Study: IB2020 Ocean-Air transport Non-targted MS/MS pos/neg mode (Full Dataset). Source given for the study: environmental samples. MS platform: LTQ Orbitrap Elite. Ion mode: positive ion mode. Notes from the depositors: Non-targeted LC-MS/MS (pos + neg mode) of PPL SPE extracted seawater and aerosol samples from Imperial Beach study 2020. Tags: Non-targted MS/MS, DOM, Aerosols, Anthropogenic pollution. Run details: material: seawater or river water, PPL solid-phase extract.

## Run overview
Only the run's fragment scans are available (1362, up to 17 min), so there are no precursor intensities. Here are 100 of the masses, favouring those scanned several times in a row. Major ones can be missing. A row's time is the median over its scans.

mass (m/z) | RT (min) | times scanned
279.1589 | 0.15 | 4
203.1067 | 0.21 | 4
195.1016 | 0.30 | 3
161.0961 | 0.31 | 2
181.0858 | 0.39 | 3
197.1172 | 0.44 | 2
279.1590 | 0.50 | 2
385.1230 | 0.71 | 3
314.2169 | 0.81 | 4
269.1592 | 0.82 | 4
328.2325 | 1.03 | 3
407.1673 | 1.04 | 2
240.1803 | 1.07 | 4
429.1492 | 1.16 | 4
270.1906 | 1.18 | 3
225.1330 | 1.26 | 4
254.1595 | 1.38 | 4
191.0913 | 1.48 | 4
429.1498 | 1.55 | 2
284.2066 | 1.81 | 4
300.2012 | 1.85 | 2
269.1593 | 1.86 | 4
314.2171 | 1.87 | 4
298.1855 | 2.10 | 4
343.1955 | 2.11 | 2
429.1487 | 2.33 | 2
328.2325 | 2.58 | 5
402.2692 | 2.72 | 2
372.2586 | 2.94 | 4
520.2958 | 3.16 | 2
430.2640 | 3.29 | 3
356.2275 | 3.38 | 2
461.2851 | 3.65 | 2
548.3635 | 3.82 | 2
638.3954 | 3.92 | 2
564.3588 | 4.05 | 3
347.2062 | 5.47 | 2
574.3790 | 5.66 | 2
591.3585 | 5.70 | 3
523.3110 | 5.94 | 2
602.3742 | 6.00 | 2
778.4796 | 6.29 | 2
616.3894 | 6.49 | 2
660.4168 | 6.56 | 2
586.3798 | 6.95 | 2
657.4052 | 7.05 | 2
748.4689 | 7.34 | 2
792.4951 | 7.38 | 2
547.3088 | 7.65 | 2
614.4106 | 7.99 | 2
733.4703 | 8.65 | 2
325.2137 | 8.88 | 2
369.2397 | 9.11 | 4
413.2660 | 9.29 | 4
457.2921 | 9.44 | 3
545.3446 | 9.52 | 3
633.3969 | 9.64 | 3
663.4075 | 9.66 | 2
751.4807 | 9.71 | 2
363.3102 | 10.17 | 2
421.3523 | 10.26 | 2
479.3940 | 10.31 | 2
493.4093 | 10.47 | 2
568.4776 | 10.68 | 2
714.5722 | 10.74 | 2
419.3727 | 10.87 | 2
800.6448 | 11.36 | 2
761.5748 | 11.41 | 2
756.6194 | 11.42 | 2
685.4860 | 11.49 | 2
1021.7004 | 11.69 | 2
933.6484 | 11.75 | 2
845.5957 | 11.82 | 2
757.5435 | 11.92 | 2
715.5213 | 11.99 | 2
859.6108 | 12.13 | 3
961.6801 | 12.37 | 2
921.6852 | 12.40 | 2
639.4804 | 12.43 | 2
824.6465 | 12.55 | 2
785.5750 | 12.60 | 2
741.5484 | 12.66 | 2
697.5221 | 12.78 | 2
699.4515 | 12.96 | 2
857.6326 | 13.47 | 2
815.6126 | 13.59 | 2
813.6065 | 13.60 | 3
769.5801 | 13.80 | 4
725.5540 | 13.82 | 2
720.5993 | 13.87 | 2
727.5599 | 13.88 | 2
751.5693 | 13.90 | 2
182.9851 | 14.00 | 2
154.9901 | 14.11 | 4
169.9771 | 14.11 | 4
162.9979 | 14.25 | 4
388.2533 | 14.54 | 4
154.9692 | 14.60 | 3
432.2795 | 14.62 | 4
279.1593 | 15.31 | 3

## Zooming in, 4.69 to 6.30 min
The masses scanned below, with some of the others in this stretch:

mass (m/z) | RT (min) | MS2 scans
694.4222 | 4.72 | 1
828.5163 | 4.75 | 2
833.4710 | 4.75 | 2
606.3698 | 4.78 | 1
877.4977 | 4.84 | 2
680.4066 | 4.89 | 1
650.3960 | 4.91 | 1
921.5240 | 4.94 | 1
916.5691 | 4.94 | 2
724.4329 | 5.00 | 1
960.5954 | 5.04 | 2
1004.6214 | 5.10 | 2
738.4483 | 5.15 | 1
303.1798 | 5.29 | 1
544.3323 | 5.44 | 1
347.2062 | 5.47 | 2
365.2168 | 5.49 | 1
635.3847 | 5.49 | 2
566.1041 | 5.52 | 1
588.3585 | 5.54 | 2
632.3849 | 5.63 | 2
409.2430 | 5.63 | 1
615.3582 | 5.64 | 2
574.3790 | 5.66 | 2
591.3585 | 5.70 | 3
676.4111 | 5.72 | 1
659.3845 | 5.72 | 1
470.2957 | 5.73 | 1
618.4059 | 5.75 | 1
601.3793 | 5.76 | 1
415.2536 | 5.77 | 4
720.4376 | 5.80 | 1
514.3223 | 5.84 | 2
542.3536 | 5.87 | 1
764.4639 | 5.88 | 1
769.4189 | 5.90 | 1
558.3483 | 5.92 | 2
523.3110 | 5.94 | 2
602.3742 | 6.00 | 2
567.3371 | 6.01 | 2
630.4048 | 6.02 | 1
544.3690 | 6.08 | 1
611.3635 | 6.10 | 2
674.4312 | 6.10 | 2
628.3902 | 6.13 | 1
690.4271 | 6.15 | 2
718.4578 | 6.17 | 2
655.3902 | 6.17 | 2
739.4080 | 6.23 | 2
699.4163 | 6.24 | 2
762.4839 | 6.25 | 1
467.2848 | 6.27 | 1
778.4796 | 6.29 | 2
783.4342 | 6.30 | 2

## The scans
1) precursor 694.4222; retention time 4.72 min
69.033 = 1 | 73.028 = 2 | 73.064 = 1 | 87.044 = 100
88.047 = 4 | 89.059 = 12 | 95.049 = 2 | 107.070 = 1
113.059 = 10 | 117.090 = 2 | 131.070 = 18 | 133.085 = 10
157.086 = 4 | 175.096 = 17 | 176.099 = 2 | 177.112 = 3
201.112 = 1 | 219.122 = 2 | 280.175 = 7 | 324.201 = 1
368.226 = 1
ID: Likely formula C30H60O16 ([M+NH4]+, ion C30H64NO16+). Likely class: Organooxygen compounds.
Structure candidates for C30H60O16 [M+NH4]+, most likely first: CC(=O)OCCOCCOCCOCCOCCOCCOCCOCCOCCOCCOCCOCCOCCOCCO (in silico) (0.18); something else (0.82)
Fragment ions: m/z 280.175 C12H26NO6+; m/z 175.096 C8H15O4+; m/z 157.086 C8H13O3+; m/z 131.070 C6H11O3+; m/z 113.059 C6H9O2+; m/z 89.059 C4H9O2+; m/z 87.044 C4H7O2+

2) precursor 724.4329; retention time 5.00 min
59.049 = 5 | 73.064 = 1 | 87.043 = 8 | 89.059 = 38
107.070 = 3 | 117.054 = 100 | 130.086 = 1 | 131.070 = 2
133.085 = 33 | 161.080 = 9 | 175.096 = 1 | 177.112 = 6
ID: Likely formula C31H62O17 ([M+NH4]+, ion C31H66NO17+). Likely class: Carboxylic acids and derivatives.
Structure candidates for C31H62O17 [M+NH4]+, most likely first: COC(=O)COCCOCCOCCOCCOCCOCCOCCOCCOCCOCCOCCOCCOCCOCCO (0.44); O=C(O)CCOCCOCCOCCOCCOCCOCCOCCOCCOCCOCCOCCOCCOCCOCCO (0.09); something else (0.47)
Fragment ions: m/z 161.080 C7H13O4+; m/z 117.054 C5H9O3+; m/z 89.059 C4H9O2+; m/z 87.043 C4H7O2+; m/z 59.049 C3H7O+

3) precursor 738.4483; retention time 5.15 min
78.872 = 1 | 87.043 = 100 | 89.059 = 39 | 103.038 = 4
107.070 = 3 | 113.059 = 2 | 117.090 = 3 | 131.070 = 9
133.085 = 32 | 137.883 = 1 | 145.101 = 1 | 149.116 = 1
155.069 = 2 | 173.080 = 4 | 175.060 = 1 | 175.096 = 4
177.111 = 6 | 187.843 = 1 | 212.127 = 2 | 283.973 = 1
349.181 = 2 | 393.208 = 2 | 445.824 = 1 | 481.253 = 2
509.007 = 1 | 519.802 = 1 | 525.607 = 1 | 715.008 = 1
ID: Likely formula C32H64O17 ([M+NH4]+, ion C32H68NO17+).
Structure candidates for C32H64O17 [M+NH4]+, most likely first: CC(=O)OCCOCCOCCOCCOCCOCCOCCOCCOCCOCCOCCOCCOCCOCCOCCO (0.44); something else (0.56)
Fragment ions: m/z 131.070 C6H11O3+; m/z 103.038 C4H7O3+; m/z 89.059 C4H9O2+; m/z 87.043 C4H7O2+

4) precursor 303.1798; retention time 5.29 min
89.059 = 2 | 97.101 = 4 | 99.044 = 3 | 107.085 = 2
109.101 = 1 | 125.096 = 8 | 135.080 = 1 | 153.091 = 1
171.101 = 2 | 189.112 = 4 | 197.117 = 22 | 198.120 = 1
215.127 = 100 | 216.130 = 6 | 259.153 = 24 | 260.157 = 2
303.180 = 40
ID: Likely formula C15H26O6 ([M+H]+, ion C15H27O6+).
Structure candidates for C15H26O6 [M+H]+, most likely first: O=C1CCCCCCCC(=O)OCCOCCOCCO1 (in silico) (0.17); something else (0.83)
Fragment ions: m/z 303.180 precursor; m/z 259.153 C13H23O5+; m/z 215.127 C11H19O4+; m/z 197.117 C11H17O3+; m/z 125.096 C8H13O+; m/z 97.101 C7H13+

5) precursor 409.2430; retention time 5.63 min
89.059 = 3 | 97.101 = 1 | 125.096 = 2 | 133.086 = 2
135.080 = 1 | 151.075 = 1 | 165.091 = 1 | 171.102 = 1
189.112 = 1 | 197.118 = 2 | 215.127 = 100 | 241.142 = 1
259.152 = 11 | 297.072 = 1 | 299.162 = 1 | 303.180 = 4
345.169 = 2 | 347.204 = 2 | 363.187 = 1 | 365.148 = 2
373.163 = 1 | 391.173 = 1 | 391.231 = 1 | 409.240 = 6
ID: Likely formula C19H36O9 ([M+H]+, ion C19H37O9+).
Structure candidates for C19H36O9 [M+H]+, most likely first: O=C(O)CCCCCCCC(=O)OCCOCCOCCOCCOCCO (in silico) (0.20); something else (0.80)
Fragment ions: m/z 409.240 precursor; m/z 259.152 C13H23O5+; m/z 215.127 C11H19O4+

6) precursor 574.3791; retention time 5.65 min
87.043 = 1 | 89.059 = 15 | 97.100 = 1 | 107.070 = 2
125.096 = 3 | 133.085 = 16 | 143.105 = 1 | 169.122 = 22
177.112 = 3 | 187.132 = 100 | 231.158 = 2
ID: Likely formula C26H52O12 ([M+NH4]+, ion C26H56NO12+).
Structure candidates for C26H52O12 [M+NH4]+, most likely first: O=C(CCCCCCCO)OCCOCCOCCOCCOCCOCCOCCOCCOCCO (in silico) (0.16); CCCCCC(O)CC(=O)OCCOCCOCCOCCOCCOCCOCCOCCOCCO (in silico) (0.03); something else (0.81)
Fragment ions: m/z 187.132 C10H19O3+; m/z 169.122 C10H17O2+; m/z 89.059 C4H9O2+

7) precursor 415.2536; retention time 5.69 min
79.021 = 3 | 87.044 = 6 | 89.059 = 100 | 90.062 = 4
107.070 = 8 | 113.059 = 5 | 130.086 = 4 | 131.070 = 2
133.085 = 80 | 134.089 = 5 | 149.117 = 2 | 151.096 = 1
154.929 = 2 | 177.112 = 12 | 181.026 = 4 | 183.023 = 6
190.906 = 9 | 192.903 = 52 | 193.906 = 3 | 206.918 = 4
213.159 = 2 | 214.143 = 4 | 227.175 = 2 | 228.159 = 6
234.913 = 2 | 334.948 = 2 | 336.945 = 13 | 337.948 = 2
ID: [M+H]+ of C18H38O10; best candidate, uncertain: Nonaethylene glycol, OCCOCCOCCOCCOCCOCCOCCOCCOCCO.
Structure candidates for C18H38O10 [M+H]+, most likely first: Nonaethylene glycol, OCCOCCOCCOCCOCCOCCOCCOCCOCCO (0.53); something else (0.47)
Fragment ions: m/z 113.059 C6H9O2+; m/z 107.070 C4H11O3+; m/z 89.059 C4H9O2+; m/z 87.044 C4H7O2+

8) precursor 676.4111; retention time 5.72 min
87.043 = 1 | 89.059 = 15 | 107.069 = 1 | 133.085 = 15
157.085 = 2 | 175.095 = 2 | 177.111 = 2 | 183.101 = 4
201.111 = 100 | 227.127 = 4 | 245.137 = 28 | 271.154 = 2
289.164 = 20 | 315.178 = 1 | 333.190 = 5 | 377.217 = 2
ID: Likely formula C30H58O15 ([M+NH4]+, ion C30H62NO15+).
Structure candidates for C30H58O15 [M+NH4]+, most likely first: O=C(O)CCCCCCC(=O)OCCOCCOCCOCCOCCOCCOCCOCCOCCOCCOCCO (in silico) (0.07); O=C(CCCCCCC(=O)OCCOCCOCCOCCOCCOCCO)OCCOCCOCCOCCOCCO (in silico) (0.04); something else (0.89)
Fragment ions: m/z 333.190 C16H29O7+; m/z 289.164 C14H25O6+; m/z 245.137 C12H21O5+; m/z 227.127 C12H19O4+; m/z 201.111 C10H17O4+; m/z 89.059 C4H9O2+

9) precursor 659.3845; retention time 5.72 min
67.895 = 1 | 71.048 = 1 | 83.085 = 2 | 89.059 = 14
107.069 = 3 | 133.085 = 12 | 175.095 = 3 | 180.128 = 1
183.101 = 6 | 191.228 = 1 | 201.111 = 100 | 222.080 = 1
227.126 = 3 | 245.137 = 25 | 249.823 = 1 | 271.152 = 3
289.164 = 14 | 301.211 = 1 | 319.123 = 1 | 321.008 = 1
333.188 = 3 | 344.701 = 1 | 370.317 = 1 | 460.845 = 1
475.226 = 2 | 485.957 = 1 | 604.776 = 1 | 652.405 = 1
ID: Elutes with scan 8, and the two masses fit one molecule, C30H58O15, as [M+NH4]+ there and [M+H]+ here. The ion is then C30H59O15+.
Fragment ions: m/z 289.164 C14H25O6+; m/z 245.137 C12H21O5+; m/z 201.111 C10H17O4+; m/z 183.101 C10H15O3+; m/z 89.059 C4H9O2+

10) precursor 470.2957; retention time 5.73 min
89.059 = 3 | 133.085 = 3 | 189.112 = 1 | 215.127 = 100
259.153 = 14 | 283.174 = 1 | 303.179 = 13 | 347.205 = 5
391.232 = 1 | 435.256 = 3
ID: Likely formula C21H40O10 ([M+NH4]+, ion C21H44NO10+).
Structure candidates for C21H40O10 [M+NH4]+, most likely first: O=C(O)CCCCCCCC(=O)OCCOCCOCCOCCOCCOCCO (in silico) (0.21); something else (0.79)
Fragment ions: m/z 215.127 C11H19O4+

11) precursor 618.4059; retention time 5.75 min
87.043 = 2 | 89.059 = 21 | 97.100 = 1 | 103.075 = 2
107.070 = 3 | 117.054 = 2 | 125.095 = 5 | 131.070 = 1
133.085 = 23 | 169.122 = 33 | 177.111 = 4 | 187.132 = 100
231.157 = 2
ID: Likely formula C28H56O13 ([M+NH4]+, ion C28H60NO13+).
Structure candidates for C28H56O13 [M+NH4]+, most likely first: O=C(CCCCCCCO)OCCOCCOCCOCCOCCOCCOCCOCCOCCOCCO (in silico) (0.16); CCCCCC(O)CC(=O)OCCOCCOCCOCCOCCOCCOCCOCCOCCOCCO (in silico) (0.04); something else (0.80)
Fragment ions: m/z 187.132 C10H19O3+; m/z 169.122 C10H17O2+; m/z 125.095 C8H13O+; m/z 89.059 C4H9O2+

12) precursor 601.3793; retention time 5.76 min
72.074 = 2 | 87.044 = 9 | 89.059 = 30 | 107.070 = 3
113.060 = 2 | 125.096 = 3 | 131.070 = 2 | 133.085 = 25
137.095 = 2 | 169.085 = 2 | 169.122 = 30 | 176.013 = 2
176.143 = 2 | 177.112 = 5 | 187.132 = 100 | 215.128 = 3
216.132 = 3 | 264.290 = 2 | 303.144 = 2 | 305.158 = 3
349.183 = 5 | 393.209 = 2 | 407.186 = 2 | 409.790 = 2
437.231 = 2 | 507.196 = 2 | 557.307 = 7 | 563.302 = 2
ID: Appears at about the same time as scan 11, and the two masses fit one molecule, C28H56O13, as [M+NH4]+ there and [M+H]+ here. So this ion is probably C28H57O13+.
Fragment ions: m/z 187.132 C10H19O3+; m/z 169.122 C10H17O2+; m/z 89.059 C4H9O2+; m/z 87.044 C4H7O2+

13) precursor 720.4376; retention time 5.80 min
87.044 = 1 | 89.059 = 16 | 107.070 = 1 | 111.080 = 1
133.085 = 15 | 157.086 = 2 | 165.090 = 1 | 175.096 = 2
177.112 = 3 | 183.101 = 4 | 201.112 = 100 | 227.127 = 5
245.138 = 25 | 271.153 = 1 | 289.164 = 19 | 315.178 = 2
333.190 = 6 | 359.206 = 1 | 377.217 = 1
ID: Likely formula C32H62O16 ([M+NH4]+, ion C32H66NO16+).
Structure candidates for C32H62O16 [M+NH4]+, most likely first: O=C(CCCCCCC(=O)OCCOCCOCCOCCOCCOCCO)OCCOCCOCCOCCOCCOCCO (in silico) (0.08); O=C(O)CCCCCCC(=O)OCCOCCOCCOCCOCCOCCOCCOCCOCCOCCOCCOCCO (in silico) (0.08); something else (0.84)
Fragment ions: m/z 333.190 C16H29O7+; m/z 289.164 C14H25O6+; m/z 245.138 C12H21O5+; m/z 227.127 C12H19O4+; m/z 201.112 C10H17O4+; m/z 89.059 C4H9O2+

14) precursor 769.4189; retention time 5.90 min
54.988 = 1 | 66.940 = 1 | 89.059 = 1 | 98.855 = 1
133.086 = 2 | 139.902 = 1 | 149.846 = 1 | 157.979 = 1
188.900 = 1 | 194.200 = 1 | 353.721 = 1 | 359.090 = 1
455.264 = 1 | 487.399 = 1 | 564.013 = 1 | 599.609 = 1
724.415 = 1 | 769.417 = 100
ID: Ion formula probably C34H66NaO17+. This ion alone may not settle the call.

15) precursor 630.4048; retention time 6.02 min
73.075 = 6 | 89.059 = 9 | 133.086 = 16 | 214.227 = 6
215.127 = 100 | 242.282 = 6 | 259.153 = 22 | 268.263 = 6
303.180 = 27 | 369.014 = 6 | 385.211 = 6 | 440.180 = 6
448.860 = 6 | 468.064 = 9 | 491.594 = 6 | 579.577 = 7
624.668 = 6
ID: Composition C29H60NO13+; not identified further.
Fragment ions: m/z 303.180 C18H25NO3+•; m/z 268.263 C17H34NO+; m/z 259.153 C13H23O5+; m/z 215.127 C11H19O4+; m/z 89.059 C4H9O2+

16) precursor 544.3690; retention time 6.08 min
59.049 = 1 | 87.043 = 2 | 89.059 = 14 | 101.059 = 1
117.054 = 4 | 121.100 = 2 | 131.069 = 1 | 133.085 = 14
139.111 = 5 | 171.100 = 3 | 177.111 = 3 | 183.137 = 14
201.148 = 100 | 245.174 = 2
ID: Likely formula C25H50O11 ([M+NH4]+, ion C25H54NO11+).
Structure candidates for C25H50O11 [M+NH4]+, most likely first: O=C(CCCCCCCCO)OCCOCCOCCOCCOCCOCCOCCOCCO (in silico) (0.19); something else (0.81)
Fragment ions: m/z 201.148 C11H21O3+; m/z 183.137 C11H19O2+; m/z 139.111 C9H15O+; m/z 117.054 C5H9O3+; m/z 89.059 C4H9O2+

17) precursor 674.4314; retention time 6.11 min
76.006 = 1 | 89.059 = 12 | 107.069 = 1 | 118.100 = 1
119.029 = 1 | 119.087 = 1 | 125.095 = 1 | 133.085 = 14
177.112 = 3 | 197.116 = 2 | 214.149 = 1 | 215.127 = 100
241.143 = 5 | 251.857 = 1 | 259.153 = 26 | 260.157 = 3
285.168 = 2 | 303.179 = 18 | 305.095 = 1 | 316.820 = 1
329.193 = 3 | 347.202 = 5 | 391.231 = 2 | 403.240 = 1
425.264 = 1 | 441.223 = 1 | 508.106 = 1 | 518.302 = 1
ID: Likely formula C31H60O14 ([M+NH4]+, ion C31H64NO14+).
Fragment ions: m/z 303.179 C15H27O6+; m/z 259.153 C13H23O5+; m/z 241.143 C13H21O4+; m/z 215.127 C11H19O4+; m/z 89.059 C4H9O2+

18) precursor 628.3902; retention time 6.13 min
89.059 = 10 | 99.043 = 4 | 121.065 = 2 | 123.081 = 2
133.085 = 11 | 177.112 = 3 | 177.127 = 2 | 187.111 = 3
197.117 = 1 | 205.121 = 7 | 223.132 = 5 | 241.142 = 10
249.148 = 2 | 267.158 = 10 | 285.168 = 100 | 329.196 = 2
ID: Ion formula probably C29H58NO13+. This ion alone may not settle the call.
Fragment ions: m/z 285.168 C15H25O5+; m/z 267.158 C15H23O4+; m/z 241.142 C13H21O4+; m/z 223.132 C13H19O3+; m/z 205.121 C13H17O2+; m/z 99.043 C5H7O2+; m/z 89.059 C4H9O2+

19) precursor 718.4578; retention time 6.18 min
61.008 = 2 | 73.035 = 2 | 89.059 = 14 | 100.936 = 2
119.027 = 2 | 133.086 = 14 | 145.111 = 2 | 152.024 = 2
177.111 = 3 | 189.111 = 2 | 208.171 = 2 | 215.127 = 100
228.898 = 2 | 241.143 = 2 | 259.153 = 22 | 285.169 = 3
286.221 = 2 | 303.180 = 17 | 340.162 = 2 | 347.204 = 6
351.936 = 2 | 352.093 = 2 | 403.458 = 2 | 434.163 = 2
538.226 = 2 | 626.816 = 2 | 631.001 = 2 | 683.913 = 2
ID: Likely formula C33H64O15 ([M+NH4]+, ion C33H68NO15+).
Fragment ions: m/z 347.204 C17H31O7+; m/z 259.153 C13H23O5+; m/z 215.127 C11H19O4+; m/z 89.059 C4H9O2+

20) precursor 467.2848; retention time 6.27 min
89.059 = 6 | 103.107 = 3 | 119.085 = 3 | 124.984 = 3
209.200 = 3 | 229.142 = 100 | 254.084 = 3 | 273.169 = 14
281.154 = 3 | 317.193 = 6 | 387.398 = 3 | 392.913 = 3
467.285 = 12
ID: Likely formula C22H42O10 ([M+H]+, ion C22H43O10+).
Structure candidates for C22H42O10 [M+H]+, most likely first: bis[2-[2-(2-hydroxyethoxy)ethoxy]ethyl] decanedioate, O=C(CCCCCCCCC(=O)OCCOCCOCCO)OCCOCCOCCO (0.21); O=C(O)CCCCCCCCC(=O)OCCOCCOCCOCCOCCOCCO (in silico) (0.10); something else (0.69)
Fragment ions: m/z 467.285 precursor; m/z 317.193 C16H29O6+; m/z 273.169 C14H25O5+; m/z 229.142 C12H21O4+; m/z 89.059 C4H9O2+

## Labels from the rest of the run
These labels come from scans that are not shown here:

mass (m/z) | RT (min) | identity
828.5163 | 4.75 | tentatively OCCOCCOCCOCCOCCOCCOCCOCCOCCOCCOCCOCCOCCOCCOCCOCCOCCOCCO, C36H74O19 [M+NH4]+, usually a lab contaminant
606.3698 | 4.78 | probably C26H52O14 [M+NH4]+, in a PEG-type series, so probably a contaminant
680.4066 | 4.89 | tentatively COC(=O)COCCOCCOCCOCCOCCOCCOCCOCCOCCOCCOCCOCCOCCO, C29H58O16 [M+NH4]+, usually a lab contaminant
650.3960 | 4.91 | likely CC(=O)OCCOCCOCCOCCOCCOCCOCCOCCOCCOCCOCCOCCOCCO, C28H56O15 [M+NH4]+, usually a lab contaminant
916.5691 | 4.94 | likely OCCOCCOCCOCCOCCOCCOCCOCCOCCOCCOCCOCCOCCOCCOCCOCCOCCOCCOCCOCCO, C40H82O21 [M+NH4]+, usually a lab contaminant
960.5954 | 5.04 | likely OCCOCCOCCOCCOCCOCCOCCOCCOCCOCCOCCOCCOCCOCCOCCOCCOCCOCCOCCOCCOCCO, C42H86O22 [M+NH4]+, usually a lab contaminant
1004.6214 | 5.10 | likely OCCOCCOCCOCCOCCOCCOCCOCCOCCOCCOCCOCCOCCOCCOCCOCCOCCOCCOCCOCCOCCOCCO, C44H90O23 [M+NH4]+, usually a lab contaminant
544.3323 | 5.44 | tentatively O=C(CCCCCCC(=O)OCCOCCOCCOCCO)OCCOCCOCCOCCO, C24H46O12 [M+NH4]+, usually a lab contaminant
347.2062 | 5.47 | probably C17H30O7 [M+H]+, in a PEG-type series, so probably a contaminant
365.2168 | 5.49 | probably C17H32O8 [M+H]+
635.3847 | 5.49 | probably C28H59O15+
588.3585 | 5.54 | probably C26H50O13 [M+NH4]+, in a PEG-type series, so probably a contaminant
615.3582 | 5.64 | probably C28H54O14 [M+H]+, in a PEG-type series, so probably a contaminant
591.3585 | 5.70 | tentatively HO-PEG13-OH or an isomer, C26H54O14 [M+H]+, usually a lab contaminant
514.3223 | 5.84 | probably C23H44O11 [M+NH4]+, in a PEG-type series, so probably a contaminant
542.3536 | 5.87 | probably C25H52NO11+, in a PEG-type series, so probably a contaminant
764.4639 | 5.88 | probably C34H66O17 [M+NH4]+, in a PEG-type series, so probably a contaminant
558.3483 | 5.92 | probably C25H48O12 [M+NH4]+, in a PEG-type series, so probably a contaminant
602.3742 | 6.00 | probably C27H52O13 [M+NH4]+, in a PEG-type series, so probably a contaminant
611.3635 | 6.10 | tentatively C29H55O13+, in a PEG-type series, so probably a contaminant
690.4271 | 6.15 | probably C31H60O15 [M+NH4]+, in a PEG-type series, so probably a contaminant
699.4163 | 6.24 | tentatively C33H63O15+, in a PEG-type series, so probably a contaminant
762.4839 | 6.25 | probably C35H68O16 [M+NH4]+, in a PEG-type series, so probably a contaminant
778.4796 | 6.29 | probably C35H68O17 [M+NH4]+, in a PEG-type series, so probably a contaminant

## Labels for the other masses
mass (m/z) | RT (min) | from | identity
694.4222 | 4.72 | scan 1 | probably C30H60O16 [M+NH4]+, in a PEG-type series, so probably a contaminant
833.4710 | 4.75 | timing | probably [M+Na]+ of the molecule that gives 828.5163 (C36H74O19), usually a lab contaminant
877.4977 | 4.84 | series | likely a PEG-type polymer or detergent, in a series 44.026 Da apart in neutral mass
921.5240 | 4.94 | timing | probably [M+Na]+ of the molecule that gives 916.5691 (C40H82O21), usually a lab contaminant
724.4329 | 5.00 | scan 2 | probably C31H62O17 [M+NH4]+
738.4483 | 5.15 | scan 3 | probably C32H64O17 [M+NH4]+, in a PEG-type series, so probably a contaminant
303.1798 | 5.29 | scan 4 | probably C15H26O6 [M+H]+, in a PEG-type series, so probably a contaminant
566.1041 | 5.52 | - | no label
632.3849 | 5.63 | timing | probably [M+NH4]+ of the molecule that gives 615.3582 (C28H54O14), in a PEG-type series, so probably a contaminant
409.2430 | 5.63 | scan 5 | probably C19H36O9 [M+H]+
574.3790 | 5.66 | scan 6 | probably C26H52O12 [M+NH4]+
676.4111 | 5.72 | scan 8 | probably C30H58O15 [M+NH4]+, in a PEG-type series, so probably a contaminant
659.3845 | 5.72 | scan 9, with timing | probably [M+H]+ of the molecule that gives 676.4111 (C30H58O15), in a PEG-type series, so probably a contaminant
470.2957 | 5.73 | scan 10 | probably C21H40O10 [M+NH4]+, in a PEG-type series, so probably a contaminant
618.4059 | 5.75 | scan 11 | probably C28H56O13 [M+NH4]+
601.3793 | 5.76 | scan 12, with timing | probably [M+H]+ of the molecule that gives 618.4059 (C28H56O13)
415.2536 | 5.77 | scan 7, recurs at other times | tentatively Nonaethylene glycol, C18H38O10 [M+H]+, usually a lab contaminant (perhaps background, or a peak's tail)
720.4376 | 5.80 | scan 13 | probably C32H62O16 [M+NH4]+, in a PEG-type series, so probably a contaminant
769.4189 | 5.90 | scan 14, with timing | probably [M+Na]+ of the molecule that gives 764.4639 (C34H66O17), in a PEG-type series, so probably a contaminant
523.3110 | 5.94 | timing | probably [M+H-H2O]+ of the molecule that gives 558.3483 (C25H48O12), in a PEG-type series, so probably a contaminant
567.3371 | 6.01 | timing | probably [M+H-H2O]+ of the molecule that gives 602.3742 (C27H52O13), in a PEG-type series, so probably a contaminant
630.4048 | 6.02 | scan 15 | C29H60NO13+, in a PEG-type series, so probably a contaminant
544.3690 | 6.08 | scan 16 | probably C25H50O11 [M+NH4]+
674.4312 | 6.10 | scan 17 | probably C31H60O14 [M+NH4]+, in a PEG-type series, so probably a contaminant
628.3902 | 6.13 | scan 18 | tentatively C29H58NO13+
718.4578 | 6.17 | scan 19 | probably C33H64O15 [M+NH4]+, in a PEG-type series, so probably a contaminant
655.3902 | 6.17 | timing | probably [M+H-H2O]+ of the molecule that gives 690.4271 (C31H60O15), in a PEG-type series, so probably a contaminant
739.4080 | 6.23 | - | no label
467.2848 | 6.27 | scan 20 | probably C22H42O10 [M+H]+
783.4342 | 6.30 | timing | probably [M+Na]+ of the molecule that gives 778.4796 (C35H68O17), in a PEG-type series, so probably a contaminant

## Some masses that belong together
- At 4.75 min, 2 masses probably come from one molecule, tentatively OCCOCCOCCOCCOCCOCCOCCOCCOCCOCCOCCOCCOCCOCCOCCOCCOCCOCCO (C36H74O19), usually a lab contaminant: 828.5163 [M+NH4]+ and 833.4710 [M+Na]+.
- At 4.94 min, 2 masses probably come from one molecule, likely OCCOCCOCCOCCOCCOCCOCCOCCOCCOCCOCCOCCOCCOCCOCCOCCOCCOCCOCCOCCO (C40H82O21), usually a lab contaminant: 916.5691 [M+NH4]+ and 921.5240 [M+Na]+.
- At 5.64 min, 2 masses probably come from one molecule, C28H54O14, in a PEG-type series, so probably a contaminant: 615.3582 [M+H]+ and 632.3849 [M+NH4]+.
- At 5.72 min, 2 masses probably come from one molecule, C30H58O15, in a PEG-type series, so probably a contaminant: 676.4111 [M+NH4]+ and 659.3845 [M+H]+.
- At 5.75 min, 2 masses probably come from one molecule, C28H56O13: 618.4059 [M+NH4]+ and 601.3793 [M+H]+.
- At 5.88 min, 2 masses probably come from one molecule, C34H66O17, in a PEG-type series, so probably a contaminant: 764.4639 [M+NH4]+ and 769.4189 [M+Na]+.
- At 5.92 min, 2 masses probably come from one molecule, C25H48O12, in a PEG-type series, so probably a contaminant: 558.3483 [M+NH4]+ and 523.3110 [M+H-H2O]+.
- At 6.00 min, 2 masses probably come from one molecule, C27H52O13, in a PEG-type series, so probably a contaminant: 602.3742 [M+NH4]+ and 567.3371 [M+H-H2O]+.
- At 6.15 min, 2 masses probably come from one molecule, C31H60O15, in a PEG-type series, so probably a contaminant: 690.4271 [M+NH4]+ and 655.3902 [M+H-H2O]+.
- At 6.29 min, 2 masses probably come from one molecule, C35H68O17, in a PEG-type series, so probably a contaminant: 778.4796 [M+NH4]+ and 783.4342 [M+Na]+.